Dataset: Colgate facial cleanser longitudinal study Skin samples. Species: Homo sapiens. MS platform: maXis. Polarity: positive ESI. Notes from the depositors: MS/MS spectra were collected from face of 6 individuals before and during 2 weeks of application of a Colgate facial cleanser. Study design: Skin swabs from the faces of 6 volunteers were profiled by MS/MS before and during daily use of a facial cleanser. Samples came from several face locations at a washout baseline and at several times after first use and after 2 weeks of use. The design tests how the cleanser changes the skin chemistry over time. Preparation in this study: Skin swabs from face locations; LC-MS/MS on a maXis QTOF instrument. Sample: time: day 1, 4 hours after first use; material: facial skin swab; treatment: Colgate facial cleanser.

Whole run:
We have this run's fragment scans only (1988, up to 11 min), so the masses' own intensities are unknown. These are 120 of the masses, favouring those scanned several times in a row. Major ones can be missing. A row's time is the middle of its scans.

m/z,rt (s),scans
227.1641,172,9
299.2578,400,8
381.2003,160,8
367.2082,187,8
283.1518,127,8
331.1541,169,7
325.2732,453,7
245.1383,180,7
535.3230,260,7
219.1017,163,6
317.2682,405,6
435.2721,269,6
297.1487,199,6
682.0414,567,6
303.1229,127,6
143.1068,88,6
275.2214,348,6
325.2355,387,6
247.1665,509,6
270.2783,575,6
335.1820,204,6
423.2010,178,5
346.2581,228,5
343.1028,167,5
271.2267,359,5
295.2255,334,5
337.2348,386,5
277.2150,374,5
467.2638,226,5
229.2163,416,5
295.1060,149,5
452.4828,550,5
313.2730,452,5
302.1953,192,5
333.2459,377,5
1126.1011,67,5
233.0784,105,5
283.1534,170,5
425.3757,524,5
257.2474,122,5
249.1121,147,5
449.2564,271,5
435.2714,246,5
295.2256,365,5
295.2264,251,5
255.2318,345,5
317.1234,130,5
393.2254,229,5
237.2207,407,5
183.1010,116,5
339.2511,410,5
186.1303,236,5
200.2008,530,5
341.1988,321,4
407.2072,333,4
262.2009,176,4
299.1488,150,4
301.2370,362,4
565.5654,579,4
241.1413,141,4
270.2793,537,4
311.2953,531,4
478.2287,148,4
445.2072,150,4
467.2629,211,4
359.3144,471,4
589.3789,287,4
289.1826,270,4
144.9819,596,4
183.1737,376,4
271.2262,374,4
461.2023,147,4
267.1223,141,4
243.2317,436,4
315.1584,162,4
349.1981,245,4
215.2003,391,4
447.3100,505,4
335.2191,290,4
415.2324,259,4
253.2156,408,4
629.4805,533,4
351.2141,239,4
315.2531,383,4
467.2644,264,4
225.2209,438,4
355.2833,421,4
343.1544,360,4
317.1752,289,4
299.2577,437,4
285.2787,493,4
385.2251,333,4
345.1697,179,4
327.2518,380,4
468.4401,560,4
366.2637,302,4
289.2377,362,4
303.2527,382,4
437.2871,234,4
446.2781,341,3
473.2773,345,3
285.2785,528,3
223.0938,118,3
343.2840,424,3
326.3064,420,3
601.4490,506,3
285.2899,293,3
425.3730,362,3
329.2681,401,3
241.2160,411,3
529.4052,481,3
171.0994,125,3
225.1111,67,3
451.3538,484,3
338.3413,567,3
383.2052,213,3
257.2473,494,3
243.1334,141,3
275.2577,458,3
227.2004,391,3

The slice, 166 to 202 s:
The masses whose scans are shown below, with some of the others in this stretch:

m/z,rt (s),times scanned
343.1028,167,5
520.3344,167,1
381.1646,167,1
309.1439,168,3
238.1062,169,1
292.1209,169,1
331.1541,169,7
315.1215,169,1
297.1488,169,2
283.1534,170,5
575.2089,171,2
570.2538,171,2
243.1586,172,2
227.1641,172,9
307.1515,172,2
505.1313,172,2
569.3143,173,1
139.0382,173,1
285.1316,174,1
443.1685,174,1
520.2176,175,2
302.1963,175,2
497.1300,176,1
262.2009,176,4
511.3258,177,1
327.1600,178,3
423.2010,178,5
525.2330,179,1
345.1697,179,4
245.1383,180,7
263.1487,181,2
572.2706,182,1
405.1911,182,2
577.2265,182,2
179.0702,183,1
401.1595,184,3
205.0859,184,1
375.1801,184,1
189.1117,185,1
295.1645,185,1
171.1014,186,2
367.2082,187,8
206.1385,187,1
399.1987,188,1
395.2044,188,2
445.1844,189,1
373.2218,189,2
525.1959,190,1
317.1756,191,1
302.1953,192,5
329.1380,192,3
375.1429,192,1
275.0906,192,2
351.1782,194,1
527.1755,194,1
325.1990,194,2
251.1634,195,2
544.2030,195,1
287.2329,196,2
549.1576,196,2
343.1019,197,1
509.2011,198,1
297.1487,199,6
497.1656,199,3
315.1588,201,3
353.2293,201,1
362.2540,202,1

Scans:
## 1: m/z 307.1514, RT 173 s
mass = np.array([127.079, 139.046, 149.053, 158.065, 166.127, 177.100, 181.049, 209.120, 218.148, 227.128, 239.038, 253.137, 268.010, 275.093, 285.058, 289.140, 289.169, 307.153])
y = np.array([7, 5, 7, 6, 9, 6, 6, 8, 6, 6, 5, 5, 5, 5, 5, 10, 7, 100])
Mass differences fit H2O to 289.140. Tentative composition C17H23O5+. This scan alone may not settle the call.

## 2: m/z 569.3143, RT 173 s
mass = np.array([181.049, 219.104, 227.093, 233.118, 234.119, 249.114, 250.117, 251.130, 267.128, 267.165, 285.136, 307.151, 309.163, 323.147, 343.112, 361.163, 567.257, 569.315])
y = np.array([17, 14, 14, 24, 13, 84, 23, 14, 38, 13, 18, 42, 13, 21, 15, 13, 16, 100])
Tentative composition C24H50NaO13+. This ion alone may not settle the call.

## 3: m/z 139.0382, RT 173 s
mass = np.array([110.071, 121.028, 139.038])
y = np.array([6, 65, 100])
Mass differences fit H2O to 121.028. Likely formula C7H6O3 ([M+H]+, ion C7H7O3+). This scan alone may not settle the call. Confidence 0.82.
Possible structures for C7H6O3 [M+H]+ (probability):
Salicylic acid, O=C(O)c1ccccc1O: 30%
3-(furan-2-yl)prop-2-enoic acid, O=C(O)C=Cc1ccco1: 3%
not listed: 67%

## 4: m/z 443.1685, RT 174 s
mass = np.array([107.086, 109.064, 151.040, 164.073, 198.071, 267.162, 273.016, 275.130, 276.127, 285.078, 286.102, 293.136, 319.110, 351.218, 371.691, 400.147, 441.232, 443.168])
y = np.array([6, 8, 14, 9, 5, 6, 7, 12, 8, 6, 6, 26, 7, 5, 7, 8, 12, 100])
Tentative composition C22H28NaO8+. This scan alone may not settle the call.

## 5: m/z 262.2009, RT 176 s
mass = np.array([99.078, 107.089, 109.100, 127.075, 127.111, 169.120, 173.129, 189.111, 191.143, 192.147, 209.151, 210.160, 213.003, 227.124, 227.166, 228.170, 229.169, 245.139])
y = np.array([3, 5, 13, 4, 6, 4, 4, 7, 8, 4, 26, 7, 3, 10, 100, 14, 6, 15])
Likely formula C13H24O4 ([M+NH4]+, ion C13H28NO4+). This scan alone may not settle the call. Confidence 0.92.

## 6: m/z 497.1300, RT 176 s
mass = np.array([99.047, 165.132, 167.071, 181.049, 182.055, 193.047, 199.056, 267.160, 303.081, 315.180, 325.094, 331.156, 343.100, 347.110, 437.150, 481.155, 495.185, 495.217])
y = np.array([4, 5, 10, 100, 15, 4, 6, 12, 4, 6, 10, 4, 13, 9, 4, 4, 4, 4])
Tentative composition C22H25O13+. Confidence 0.60.

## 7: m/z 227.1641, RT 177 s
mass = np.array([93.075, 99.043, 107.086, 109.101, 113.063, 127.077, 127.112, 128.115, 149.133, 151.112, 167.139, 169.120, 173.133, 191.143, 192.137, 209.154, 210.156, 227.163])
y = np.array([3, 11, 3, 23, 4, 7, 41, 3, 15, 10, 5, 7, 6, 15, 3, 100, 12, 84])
Appears at about the same time as scan 5, and the two masses fit one molecule, C13H24O4, as [M+NH4]+ there and [M+H-H2O]+ here. That would make the ion C13H23O3+.

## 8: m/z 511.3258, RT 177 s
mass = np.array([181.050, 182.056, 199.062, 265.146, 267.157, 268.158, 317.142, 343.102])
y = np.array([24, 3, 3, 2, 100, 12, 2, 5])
Comes out with scan 5, and the two masses fit one molecule, C13H24O4, as [M+NH4]+ there and [2M+Na]+ here. So this ion is probably C26H48NaO8+.

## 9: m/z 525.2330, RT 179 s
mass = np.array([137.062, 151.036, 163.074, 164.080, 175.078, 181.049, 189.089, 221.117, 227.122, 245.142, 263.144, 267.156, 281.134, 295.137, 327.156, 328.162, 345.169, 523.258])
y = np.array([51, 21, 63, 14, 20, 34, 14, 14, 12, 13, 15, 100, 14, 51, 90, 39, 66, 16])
Mass differences fit C6H12O6 to 345.169. Likely formula C26H36O11 ([M+H]+, ion C26H37O11+). Confidence 0.82.
Possible structures for C26H36O11 [M+H]+ (probability):
Secoisolariciresinol monoglucoside, COc1cc(CC(CO)C(COC2OC(CO)C(O)C(O)C2O)Cc2ccc(O)c(OC)c2)ccc1O: 38%
COc1cc(CC(CO)C(CO)Cc2ccc(OC3OC(CO)C(O)C(O)C3O)c(OC)c2)ccc1O: 8%
not listed: 54%

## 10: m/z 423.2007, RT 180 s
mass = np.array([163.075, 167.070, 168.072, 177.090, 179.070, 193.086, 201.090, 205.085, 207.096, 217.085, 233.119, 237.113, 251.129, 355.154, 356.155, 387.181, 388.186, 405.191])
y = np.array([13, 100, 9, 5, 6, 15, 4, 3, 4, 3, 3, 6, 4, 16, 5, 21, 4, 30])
Mass differences fit H2O to 405.191, 2 H2O to 387.181. [M+H]+ of C22H30O8; best candidate, uncertain: 5,5'-Dimethoxysecoisolariciresinol, COc1cc(CC(CO)C(CO)Cc2cc(OC)c(O)c(OC)c2)cc(OC)c1O. Confidence 0.58. Class: Dibenzylbutane lignans.
Possible structures for C22H30O8 [M+H]+ (probability):
5,5'-Dimethoxysecoisolariciresinol, COc1cc(CC(CO)C(CO)Cc2cc(OC)c(O)c(OC)c2)cc(OC)c1O: 58%
not listed: 42%

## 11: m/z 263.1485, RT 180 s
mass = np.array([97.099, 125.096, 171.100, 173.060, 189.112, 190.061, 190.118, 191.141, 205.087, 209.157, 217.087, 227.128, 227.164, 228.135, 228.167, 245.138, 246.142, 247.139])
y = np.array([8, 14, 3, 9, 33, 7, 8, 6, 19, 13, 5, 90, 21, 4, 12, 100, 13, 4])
Mass differences fit H2O to 245.138, 2 H2O to 227.128. Likely formula C12H22O6 ([M+H]+, ion C12H23O6+). Confidence 0.93. Class: Hydroxy acids and derivatives. This scan alone may not settle the call.

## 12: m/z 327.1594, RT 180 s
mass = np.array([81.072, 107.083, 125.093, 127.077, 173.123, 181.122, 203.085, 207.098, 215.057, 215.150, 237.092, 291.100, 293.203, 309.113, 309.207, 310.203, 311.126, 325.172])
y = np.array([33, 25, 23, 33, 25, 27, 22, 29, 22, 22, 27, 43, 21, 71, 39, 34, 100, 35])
Tentative composition C20H23O4+. Some main peaks are unassigned, so the spectrum may be mixed.

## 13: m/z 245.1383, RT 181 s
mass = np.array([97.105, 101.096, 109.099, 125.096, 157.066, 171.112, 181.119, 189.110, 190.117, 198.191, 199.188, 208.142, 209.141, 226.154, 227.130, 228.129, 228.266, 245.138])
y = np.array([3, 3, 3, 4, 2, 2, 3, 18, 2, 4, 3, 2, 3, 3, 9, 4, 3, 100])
Appears at about the same time as scan 11, and the two masses fit one molecule, C12H22O6, as [M+H]+ there and [M+H-H2O]+ here. That would make the ion C12H21O5+.

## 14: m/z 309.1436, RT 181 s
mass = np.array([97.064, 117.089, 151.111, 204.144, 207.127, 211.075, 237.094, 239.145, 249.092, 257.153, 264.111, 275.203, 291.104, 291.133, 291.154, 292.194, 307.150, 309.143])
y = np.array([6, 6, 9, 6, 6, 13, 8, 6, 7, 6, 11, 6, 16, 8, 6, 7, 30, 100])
Mass differences fit H2O to 291.133. Tentative composition C15H21N2O5+. This scan alone may not settle the call.

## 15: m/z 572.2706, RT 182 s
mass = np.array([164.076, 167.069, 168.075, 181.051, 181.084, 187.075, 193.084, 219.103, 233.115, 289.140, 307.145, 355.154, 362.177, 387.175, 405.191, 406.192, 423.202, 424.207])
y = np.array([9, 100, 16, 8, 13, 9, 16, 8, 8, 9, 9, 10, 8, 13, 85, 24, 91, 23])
[M+NH4]+ of C27H38O12; a weak lead is Ssioriside, COc1cc(CC(CO)C(COC2OCC(O)C(O)C2O)Cc2cc(OC)c(O)c(OC)c2)cc(OC)c1O or something close to it. Confidence 0.56. Class: Lignan glycosides.

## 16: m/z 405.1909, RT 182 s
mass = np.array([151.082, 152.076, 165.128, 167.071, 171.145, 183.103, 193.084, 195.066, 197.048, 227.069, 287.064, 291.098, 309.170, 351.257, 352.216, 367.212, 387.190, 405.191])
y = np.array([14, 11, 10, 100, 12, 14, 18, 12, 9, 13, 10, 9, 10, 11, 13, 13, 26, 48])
Appears at about the same time as scan 10, and the two masses fit one molecule, C22H30O8, as [M+H]+ there and [M+H-H2O]+ here. That would make the ion C22H29O7+.
Possible structures (probability):
5,5'-Dimethoxysecoisolariciresinol, COc1cc(CC(CO)C(CO)Cc2cc(OC)c(O)c(OC)c2)cc(OC)c1O as [M+H-H2O]+: 13%
COc1cc(CCC(=O)c2c(O)cc(O)c(CCC(C)C)c2O)cc(OC)c1O as [M+H]+: 5%
COc1cc(CCC(=O)CC(O)CCc2cc(OC)c(O)c(OC)c2)ccc1O as [M+H]+: 4%
not listed: 78%

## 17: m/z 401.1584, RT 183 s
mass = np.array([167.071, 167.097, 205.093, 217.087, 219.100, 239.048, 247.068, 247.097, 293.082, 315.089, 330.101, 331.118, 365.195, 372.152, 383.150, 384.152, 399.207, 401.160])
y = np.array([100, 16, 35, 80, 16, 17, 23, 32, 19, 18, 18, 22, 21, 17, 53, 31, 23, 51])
Mass differences fit H2O to 383.150. Composition C22H25O7+; not identified further.

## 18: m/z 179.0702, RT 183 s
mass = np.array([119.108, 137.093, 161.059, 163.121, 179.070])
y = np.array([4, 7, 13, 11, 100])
Mass differences fit H2O to 161.059. Likely formula C10H10O3 ([M+H]+, ion C10H11O3+).

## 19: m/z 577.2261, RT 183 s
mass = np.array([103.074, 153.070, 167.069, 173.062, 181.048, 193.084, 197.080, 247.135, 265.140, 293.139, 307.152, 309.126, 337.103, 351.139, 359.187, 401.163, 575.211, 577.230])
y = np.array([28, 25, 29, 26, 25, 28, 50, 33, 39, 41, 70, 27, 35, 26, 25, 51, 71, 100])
Comes out with scan 15, and the two masses fit one molecule, C27H38O12, as [M+NH4]+ there and [M+Na]+ here. The ion is then C27H38NaO12+.
Possible structures for C27H38O12 [M+Na]+ (probability):
Ssioriside, COc1cc(CC(CO)C(COC2OCC(O)C(O)C2O)Cc2cc(OC)c(O)c(OC)c2)cc(OC)c1O: 24%
not listed: 76%

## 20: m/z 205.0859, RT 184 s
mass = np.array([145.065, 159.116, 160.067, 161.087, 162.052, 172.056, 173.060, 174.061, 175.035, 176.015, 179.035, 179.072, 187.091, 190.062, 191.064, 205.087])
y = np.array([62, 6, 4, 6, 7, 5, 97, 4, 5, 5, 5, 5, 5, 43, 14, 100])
Mass differences fit CH4O to 173.060, C2H4O2 to 145.065. Composition C12H13O3+; not identified further. This scan alone may not settle the call. Confidence 0.98.

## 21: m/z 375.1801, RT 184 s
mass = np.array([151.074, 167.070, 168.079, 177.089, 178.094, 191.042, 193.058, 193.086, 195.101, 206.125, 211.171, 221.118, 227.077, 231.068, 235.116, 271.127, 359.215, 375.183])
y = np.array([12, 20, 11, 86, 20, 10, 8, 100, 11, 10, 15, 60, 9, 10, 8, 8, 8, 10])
Likely formula C21H26O6 ([M+H]+, ion C21H27O6+). Confidence 0.90.
Possible structures for C21H26O6 [M+H]+ (probability):
C=CCc1cc(OC)c(OC(C)C(O)c2ccc(O)c(OC)c2)c(OC)c1: 10%
not listed: 90%

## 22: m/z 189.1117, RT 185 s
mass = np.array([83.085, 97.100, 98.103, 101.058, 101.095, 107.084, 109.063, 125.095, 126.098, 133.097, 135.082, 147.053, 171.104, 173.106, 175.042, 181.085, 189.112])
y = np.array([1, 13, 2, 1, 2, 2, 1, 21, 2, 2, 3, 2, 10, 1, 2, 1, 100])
Mass differences fit CH2O2 + H2O to 125.095. [M+H]+ of C9H16O4; best candidate, uncertain: Azelaic acid, O=C(O)CCCCCCCC(=O)O. Confidence 0.50. Class: Fatty Acyls. This scan alone may not settle the call.
Possible structures for C9H16O4 [M+H]+ (probability):
Azelaic acid, O=C(O)CCCCCCCC(=O)O: 50%
not listed: 50%

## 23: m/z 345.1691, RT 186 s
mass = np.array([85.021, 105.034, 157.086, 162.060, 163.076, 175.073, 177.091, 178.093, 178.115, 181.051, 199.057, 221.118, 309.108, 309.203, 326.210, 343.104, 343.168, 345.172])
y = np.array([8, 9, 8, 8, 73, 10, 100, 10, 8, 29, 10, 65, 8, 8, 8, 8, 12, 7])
Likely formula C20H24O5 ([M+H]+, ion C20H25O5+). Confidence 0.82.

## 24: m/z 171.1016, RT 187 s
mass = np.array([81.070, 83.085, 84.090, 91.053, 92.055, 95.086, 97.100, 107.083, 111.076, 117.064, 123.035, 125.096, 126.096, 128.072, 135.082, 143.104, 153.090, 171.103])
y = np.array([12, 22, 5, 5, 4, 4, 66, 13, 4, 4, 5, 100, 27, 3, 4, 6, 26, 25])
Comes out with scan 22, and together they fit one molecule, C9H16O4, as [M+H]+ there and [M+H-H2O]+ here. The ion is then C9H15O3+.
Possible structures for C9H14O3 [M+H]+ (probability):
3-butyl-3-methyloxolane-2,5-dione, CCCCC1(C)CC(=O)OC1=O: 5%
3,3,4,4-tetramethyloxane-2,6-dione, CC1(C)CC(=O)OC(=O)C1(C)C: 5%
3-methyl-3-propyloxane-2,6-dione, CCCC1(C)CCC(=O)OC1=O: 3%
not listed: 87%

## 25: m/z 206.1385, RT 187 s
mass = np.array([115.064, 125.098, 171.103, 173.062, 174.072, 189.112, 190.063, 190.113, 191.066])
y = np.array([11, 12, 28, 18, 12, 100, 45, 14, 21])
Comes out with scan 22, and together they fit one molecule, C9H16O4, as [M+H]+ there and [M+NH4]+ here. So this ion is probably C9H20NO4+.

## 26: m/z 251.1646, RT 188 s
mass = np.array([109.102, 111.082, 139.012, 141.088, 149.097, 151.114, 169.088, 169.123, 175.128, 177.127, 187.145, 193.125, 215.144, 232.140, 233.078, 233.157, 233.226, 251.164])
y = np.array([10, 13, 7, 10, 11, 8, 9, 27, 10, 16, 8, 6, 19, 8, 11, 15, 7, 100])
Mass differences fit 2 H2O to 215.144. Tentative composition C15H23O3+.

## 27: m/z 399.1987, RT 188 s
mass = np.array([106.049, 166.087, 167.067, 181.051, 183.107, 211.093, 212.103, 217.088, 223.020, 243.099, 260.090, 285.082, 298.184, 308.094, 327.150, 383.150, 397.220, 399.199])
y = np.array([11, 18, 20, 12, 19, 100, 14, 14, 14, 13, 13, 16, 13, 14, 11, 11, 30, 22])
Comes out with scan 22, and together they fit one molecule, C9H16O4, as [M+H]+ there and [2M+Na]+ here. So this ion is probably C18H32NaO8+.

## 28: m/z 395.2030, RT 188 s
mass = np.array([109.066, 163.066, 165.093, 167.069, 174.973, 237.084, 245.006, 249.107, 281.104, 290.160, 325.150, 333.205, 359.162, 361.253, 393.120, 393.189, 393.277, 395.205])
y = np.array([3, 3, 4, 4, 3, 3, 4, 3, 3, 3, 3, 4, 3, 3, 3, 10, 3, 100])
Composition C19H32NaO7+; not identified further. This ion alone may not settle the call.

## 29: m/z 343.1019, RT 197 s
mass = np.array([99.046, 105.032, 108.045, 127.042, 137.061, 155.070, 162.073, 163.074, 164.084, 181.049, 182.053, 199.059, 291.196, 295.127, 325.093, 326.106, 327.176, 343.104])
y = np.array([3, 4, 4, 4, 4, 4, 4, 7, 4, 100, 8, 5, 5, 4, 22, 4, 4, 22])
Composition C15H19O9+; not identified further. Confidence 0.99.

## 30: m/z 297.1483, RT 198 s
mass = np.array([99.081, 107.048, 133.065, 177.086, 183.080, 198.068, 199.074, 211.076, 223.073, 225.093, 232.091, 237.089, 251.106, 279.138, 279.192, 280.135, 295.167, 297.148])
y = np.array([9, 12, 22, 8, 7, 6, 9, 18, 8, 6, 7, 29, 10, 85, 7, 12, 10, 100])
Composition C19H21O3+; not identified further. Confidence 1.00.

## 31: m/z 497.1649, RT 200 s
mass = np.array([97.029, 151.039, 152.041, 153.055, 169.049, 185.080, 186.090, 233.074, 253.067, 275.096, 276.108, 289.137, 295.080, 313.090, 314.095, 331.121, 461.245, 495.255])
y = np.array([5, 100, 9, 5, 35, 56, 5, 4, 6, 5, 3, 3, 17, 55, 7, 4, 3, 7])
Likely formula C23H28O12 ([M+H]+, ion C23H29O12+). Confidence 0.94. Class: Tannins.
Possible structures for C23H28O12 [M+H]+ (probability):
COc1cc(C(=O)OCC2OC(Oc3cc(OC)c(OC)c(OC)c3)C(O)C(O)C2O)ccc1O: 52%
not listed: 48%

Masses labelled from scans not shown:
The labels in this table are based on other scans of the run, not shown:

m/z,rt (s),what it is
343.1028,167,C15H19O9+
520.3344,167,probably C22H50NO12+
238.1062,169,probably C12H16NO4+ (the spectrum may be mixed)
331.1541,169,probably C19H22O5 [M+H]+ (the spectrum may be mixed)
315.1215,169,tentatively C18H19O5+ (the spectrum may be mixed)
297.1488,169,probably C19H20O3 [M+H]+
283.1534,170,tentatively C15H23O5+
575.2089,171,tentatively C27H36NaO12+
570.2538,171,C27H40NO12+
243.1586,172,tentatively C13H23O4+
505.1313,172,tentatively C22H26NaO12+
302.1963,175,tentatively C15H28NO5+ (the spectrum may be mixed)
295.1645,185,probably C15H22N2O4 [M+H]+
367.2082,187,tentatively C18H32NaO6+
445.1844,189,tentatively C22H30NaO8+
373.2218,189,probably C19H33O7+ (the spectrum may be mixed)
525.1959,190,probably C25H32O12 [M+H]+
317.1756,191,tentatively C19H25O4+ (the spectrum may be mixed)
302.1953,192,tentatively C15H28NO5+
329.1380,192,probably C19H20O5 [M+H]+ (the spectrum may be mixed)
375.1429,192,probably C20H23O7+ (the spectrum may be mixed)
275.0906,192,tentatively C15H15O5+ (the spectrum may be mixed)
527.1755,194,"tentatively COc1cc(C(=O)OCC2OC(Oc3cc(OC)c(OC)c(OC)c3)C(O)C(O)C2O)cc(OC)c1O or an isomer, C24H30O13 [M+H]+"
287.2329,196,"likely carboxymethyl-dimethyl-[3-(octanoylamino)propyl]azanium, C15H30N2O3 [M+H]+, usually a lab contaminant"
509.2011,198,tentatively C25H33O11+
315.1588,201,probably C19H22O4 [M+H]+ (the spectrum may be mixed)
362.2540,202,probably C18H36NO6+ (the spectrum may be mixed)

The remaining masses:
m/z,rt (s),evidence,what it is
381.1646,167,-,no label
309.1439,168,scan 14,tentatively C15H21N2O5+
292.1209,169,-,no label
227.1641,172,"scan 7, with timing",probably [M+H-H2O]+ of the molecule that gives 262.2009 (C13H24O4)
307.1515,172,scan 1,tentatively C17H23O5+
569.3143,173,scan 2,tentatively C24H50NaO13+
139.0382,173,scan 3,probably C7H6O3 [M+H]+
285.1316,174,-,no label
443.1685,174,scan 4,tentatively C22H28NaO8+
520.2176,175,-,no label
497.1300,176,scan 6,tentatively C22H25O13+
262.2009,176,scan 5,probably C13H24O4 [M+NH4]+
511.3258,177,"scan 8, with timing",probably [2M+Na]+ of the molecule that gives 262.2009 (C13H24O4)
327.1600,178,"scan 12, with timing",probably [M+H-H2O]+ of the molecule that gives 345.1697 (C20H24O5)
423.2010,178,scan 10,"tentatively 5,5'-Dimethoxysecoisolariciresinol, C22H30O8 [M+H]+"
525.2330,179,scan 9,probably C26H36O11 [M+H]+
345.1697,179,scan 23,probably C20H24O5 [M+H]+
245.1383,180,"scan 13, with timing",probably [M+H-H2O]+ of the molecule that gives 263.1487 (C12H22O6)
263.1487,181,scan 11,probably C12H22O6 [M+H]+
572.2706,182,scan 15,"tentatively Ssioriside or an isomer, C27H38O12 [M+NH4]+"
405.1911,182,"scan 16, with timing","probably [M+H-H2O]+ of the molecule that gives 423.2010 (tentatively 5,5'-Dimethoxysecoisolariciresinol)"
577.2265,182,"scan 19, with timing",probably [M+Na]+ of the molecule that gives 572.2706 (tentatively Ssioriside or an isomer)
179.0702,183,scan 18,probably C10H10O3 [M+H]+
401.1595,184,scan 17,probably C22H25O7+
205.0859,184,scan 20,probably C12H13O3+
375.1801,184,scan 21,probably C21H26O6 [M+H]+
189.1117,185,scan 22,"tentatively Azelaic acid, C9H16O4 [M+H]+"
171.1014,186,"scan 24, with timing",probably [M+H-H2O]+ of the molecule that gives 189.1117 (tentatively Azelaic acid)
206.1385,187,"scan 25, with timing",probably [M+NH4]+ of the molecule that gives 189.1117 (tentatively Azelaic acid)
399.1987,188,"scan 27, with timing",probably [2M+Na]+ of the molecule that gives 189.1117 (tentatively Azelaic acid)
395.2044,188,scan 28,probably C19H32NaO7+
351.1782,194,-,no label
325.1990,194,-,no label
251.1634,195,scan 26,tentatively C15H23O3+
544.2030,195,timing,probably [M+NH4]+ of the molecule that gives 527.1755 (C24H30O13)
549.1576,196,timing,probably [M+Na]+ of the molecule that gives 527.1755 (C24H30O13)
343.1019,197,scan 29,C15H19O9+
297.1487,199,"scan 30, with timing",probably [M+H-H2O]+ of the molecule that gives 315.1588 (C19H22O4)
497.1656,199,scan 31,probably C23H28O12 [M+H]+
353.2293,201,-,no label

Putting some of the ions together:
- At 176 s, 3 masses probably come from one molecule, C13H24O4: 262.2009 [M+NH4]+, 227.1641 [M+H-H2O]+ and 511.3258 [2M+Na]+.
- At 178 s, 2 masses probably come from one molecule, tentatively 5,5'-Dimethoxysecoisolariciresinol (C22H30O8): 423.2010 [M+H]+ and 405.1911 [M+H-H2O]+.
- At 179 s, 2 masses probably come from one molecule, C20H24O5: 345.1697 [M+H]+ and 327.1600 [M+H-H2O]+.
- At 181 s, 2 masses probably come from one molecule, C12H22O6: 263.1487 [M+H]+ and 245.1383 [M+H-H2O]+.
- At 182 s, 2 masses probably come from one molecule, tentatively Ssioriside or an isomer (C27H38O12): 572.2706 [M+NH4]+ and 577.2265 [M+Na]+.
- At 185 s, 4 masses probably come from one molecule, tentatively Azelaic acid (C9H16O4): 189.1117 [M+H]+, 206.1385 [M+NH4]+, 171.1014 [M+H-H2O]+ and 399.1987 [2M+Na]+.
- At 194 s, 3 masses probably come from one molecule, tentatively COc1cc(C(=O)OCC2OC(Oc3cc(OC)c(OC)c(OC)c3)C(O)C(O)C2O)cc(OC)c1O or an isomer (C24H30O13): 527.1755 [M+H]+, 549.1576 [M+Na]+ and 544.2030 [M+NH4]+.
- At 201 s, 2 masses probably come from one molecule, C19H22O4: 315.1588 [M+H]+ and 297.1487 [M+H-H2O]+.